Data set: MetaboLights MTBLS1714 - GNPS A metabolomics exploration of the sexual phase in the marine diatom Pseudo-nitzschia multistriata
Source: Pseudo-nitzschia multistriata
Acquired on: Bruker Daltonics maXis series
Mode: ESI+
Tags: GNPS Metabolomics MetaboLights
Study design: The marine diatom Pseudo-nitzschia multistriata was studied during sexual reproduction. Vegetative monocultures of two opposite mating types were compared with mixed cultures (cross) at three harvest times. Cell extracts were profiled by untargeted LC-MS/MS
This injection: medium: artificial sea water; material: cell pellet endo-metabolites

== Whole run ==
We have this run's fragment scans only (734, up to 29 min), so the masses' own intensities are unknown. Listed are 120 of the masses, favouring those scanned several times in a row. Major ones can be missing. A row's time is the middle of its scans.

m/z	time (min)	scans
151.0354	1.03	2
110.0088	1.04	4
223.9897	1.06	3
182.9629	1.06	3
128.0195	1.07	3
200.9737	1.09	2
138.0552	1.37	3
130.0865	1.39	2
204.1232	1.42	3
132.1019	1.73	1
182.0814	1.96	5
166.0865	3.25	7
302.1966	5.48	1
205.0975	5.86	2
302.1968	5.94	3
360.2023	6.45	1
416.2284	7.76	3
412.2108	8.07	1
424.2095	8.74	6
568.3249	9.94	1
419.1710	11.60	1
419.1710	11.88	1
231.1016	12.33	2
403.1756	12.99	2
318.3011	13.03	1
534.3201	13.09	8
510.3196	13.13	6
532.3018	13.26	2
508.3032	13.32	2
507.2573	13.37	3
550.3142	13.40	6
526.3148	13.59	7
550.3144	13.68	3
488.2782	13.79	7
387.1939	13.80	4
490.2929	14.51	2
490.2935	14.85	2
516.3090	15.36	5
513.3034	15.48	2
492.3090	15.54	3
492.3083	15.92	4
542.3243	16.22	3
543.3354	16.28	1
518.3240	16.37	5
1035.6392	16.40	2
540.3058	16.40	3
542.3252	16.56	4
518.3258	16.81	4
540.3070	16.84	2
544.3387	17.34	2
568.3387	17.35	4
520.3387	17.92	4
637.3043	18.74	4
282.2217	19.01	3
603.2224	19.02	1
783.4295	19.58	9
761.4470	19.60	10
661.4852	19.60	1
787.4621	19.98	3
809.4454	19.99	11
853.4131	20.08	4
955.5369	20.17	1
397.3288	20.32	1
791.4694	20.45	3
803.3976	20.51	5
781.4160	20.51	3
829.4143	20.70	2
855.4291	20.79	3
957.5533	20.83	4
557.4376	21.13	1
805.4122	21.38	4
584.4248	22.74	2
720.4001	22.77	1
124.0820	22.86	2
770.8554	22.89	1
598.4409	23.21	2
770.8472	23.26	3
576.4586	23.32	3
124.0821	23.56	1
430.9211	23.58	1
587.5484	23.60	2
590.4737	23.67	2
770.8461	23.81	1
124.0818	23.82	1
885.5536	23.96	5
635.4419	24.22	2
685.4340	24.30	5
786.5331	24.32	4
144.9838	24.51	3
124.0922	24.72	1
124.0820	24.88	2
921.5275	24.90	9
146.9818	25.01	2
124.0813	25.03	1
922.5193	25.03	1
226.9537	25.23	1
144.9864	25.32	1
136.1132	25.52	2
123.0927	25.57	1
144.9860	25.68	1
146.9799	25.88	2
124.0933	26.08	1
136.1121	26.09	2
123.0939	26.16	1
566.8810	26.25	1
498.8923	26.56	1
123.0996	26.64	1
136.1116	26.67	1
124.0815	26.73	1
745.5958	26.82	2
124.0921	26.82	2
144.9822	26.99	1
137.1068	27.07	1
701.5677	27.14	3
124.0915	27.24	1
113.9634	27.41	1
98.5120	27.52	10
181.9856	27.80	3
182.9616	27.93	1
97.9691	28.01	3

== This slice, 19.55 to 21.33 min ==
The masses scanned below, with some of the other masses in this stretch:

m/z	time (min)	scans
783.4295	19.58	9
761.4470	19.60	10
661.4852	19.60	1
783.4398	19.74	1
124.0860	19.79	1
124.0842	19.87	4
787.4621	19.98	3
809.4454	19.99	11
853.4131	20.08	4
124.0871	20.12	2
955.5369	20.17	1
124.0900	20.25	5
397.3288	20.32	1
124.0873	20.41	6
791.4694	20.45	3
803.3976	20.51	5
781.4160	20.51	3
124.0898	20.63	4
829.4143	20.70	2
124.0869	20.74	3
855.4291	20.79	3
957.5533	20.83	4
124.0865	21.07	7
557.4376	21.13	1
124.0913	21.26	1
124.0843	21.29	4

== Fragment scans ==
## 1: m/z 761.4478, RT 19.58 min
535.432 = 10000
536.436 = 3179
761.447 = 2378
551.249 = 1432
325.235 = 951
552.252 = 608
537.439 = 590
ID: A weak lead: SQDG 28:0, C37H70O12S, [M+Na]+. A better scan would help confirm this. (p = 0.62).
Peaks:
  761.447 = precursor
  551.249 = C23H44NaO11S+
  325.235 = C17H34NaO4+

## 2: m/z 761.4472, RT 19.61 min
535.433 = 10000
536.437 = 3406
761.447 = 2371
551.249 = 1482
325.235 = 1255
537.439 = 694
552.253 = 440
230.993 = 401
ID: A weak lead: SQDG 28:0, C37H70O12S, [M+Na]+. A better scan would help confirm this. (p = 0.63).
Peaks:
  761.447 = precursor
  551.249 = C23H44NaO11S+
  325.235 = C17H34NaO4+

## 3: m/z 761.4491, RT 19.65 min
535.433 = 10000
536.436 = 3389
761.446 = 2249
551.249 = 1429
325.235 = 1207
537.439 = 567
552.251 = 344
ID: A weak lead: SQDG 28:0, C37H70O12S, [M+Na]+. (p = 0.68).
Peaks:
  761.446 = precursor
  551.249 = C23H44NaO11S+
  325.235 = C17H34NaO4+

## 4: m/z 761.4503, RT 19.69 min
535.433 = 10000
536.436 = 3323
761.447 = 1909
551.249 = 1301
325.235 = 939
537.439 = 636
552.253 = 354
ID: A weak lead: SQDG 28:0, C37H70O12S, [M+Na]+. (p = 0.67).
Peaks:
  761.447 = precursor
  551.249 = C23H44NaO11S+
  325.235 = C17H34NaO4+

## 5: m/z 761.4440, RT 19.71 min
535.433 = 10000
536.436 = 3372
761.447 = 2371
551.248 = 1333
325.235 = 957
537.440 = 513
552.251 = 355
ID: A weak lead: SQDG 28:0, C37H70O12S, [M+Na]+. A better scan would help confirm this. (p = 0.58).
Peaks:
  761.447 = precursor
  551.248 = C23H44NaO11S+
  325.235 = C17H34NaO4+

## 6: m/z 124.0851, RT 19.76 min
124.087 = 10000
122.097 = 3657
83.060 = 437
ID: Ion C6H10N3+, likely [M+H]+ of C6H9N3; structure open.

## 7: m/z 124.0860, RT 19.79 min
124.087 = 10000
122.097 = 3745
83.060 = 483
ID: Ion C6H10N3+, likely [M+H]+ of C6H9N3; structure open.

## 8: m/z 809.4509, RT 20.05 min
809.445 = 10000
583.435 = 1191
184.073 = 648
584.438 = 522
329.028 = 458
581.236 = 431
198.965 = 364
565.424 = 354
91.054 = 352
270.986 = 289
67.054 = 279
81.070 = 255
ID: Low-mass fragments fit 91.054 C7H7+, 81.070 C6H9+, 67.054 C5H7+. No confident formula. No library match.

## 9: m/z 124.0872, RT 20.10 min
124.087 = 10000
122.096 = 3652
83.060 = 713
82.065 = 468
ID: Ion formula probably C6H10N3+.

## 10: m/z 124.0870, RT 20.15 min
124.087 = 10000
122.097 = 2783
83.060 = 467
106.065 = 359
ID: Ion formula probably C6H10N3+.

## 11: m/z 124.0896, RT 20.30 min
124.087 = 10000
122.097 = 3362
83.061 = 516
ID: Ion formula probably C6H10N3+.

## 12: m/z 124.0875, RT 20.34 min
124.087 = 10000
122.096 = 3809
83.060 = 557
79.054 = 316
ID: Ion formula probably C6H10N3+.

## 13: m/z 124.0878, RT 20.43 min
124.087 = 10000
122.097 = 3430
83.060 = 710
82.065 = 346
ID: Ion formula probably C6H10N3+.

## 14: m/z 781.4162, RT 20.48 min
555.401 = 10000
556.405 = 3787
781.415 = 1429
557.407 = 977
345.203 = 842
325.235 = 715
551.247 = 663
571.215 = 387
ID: Ion formula probably C44H61O12+. Another ion of the same compound would help confirm this. (p = 0.79).
Peaks:
  781.415 = precursor
  555.401 = C42H51+
  551.247 = C28H39O11+

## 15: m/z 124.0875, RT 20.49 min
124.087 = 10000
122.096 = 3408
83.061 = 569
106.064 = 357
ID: Ion C6H10N3+, likely [M+H]+ of C6H9N3; structure open.

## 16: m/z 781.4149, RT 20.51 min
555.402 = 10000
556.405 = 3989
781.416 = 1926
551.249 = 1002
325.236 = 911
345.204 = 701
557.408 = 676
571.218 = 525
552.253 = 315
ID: Ion formula probably C44H61O12+. Another ion of the same compound would help confirm this. (p = 0.72).
Peaks:
  781.416 = precursor
  571.218 = C30H35O11+
  555.402 = C42H51+
  551.249 = C28H39O11+

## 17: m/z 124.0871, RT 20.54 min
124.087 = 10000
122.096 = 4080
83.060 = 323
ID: Ion formula probably C6H10N3+.

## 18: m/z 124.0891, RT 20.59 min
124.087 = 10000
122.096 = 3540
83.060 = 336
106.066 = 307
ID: Ion C6H10N3+, likely [M+H]+ of C6H9N3; structure open.

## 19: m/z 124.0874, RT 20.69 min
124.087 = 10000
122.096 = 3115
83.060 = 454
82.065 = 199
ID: Ion formula probably C6H10N3+.

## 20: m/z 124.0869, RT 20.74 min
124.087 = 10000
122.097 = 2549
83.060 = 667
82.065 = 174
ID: Ion C6H10N3+, likely [M+H]+ of C6H9N3; structure open.

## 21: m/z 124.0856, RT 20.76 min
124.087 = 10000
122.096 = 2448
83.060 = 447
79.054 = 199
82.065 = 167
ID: Ion C6H10N3+, likely [M+H]+ of C6H9N3; structure open.

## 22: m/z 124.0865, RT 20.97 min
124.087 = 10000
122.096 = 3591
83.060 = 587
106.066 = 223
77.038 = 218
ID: Ion C6H10N3+, likely [M+H]+ of C6H9N3; structure open.

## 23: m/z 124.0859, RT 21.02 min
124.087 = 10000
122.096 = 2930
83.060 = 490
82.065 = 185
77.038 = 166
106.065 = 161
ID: Ion C6H10N3+, likely [M+H]+ of C6H9N3; structure open.

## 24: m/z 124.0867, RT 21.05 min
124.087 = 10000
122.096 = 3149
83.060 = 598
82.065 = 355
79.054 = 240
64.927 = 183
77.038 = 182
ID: Ion formula probably C6H10N3+.

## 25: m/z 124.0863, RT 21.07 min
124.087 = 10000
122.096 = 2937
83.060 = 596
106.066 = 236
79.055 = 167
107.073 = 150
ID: Ion formula C6H10N3+; adduct and structure open. A better scan would help confirm this.

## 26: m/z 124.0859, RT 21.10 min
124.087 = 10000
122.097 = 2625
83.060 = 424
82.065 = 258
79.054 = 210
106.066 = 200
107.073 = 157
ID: Low-mass fragments fit 83.060 C4H7N2+, 82.065 C5H8N+, 79.054 C6H7+. No confident formula. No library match.

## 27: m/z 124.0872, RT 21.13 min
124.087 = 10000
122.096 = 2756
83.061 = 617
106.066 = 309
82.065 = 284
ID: Ion formula probably C6H10N3+.

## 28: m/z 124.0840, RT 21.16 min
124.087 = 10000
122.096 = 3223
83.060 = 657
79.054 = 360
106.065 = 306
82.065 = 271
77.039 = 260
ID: No confident formula. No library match.

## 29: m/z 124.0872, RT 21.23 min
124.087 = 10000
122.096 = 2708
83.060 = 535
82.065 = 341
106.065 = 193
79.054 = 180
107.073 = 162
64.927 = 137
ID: Ion formula probably C6H10N3+.

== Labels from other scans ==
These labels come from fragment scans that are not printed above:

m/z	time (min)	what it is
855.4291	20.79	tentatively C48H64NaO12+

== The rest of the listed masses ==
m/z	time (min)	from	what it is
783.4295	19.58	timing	probably [M+2Na-H]+ of the molecule that gives 761.4470 (tentatively SQDG 28:0)
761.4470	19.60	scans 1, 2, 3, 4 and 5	tentatively SQDG 28:0, C37H70O12S [M+Na]+
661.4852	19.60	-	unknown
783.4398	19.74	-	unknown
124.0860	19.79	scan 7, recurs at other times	probably C6H9N3 [M+H]+ (perhaps background, or a peak's tail)
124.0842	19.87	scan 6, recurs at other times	probably C6H9N3 [M+H]+ (perhaps background, or a peak's tail)
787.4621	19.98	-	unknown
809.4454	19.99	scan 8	unknown
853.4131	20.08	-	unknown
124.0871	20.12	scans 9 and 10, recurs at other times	tentatively C6H10N3+ (perhaps background, or a peak's tail)
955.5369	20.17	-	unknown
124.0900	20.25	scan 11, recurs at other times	tentatively C6H10N3+ (perhaps background, or a peak's tail)
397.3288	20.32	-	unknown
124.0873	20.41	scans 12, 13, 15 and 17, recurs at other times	probably C6H9N3 [M+H]+ (perhaps background, or a peak's tail)
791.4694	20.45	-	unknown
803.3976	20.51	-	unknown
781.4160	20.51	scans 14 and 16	tentatively C44H61O12+
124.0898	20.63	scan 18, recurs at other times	probably C6H9N3 [M+H]+ (perhaps background, or a peak's tail)
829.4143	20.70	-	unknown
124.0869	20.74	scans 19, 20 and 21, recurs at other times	probably C6H9N3 [M+H]+ (perhaps background, or a peak's tail)
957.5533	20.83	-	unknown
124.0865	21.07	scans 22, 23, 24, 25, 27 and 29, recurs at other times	probably C6H9N3 [M+H]+ (perhaps background, or a peak's tail)
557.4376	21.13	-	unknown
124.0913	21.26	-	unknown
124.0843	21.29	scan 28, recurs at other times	unknown (perhaps background, or a peak's tail)

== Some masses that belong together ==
- At 19.60 min, 2 masses probably come from one molecule, tentatively SQDG 28:0 (C37H70O12S): 761.4470 [M+Na]+ and 783.4295 [M+2Na-H]+.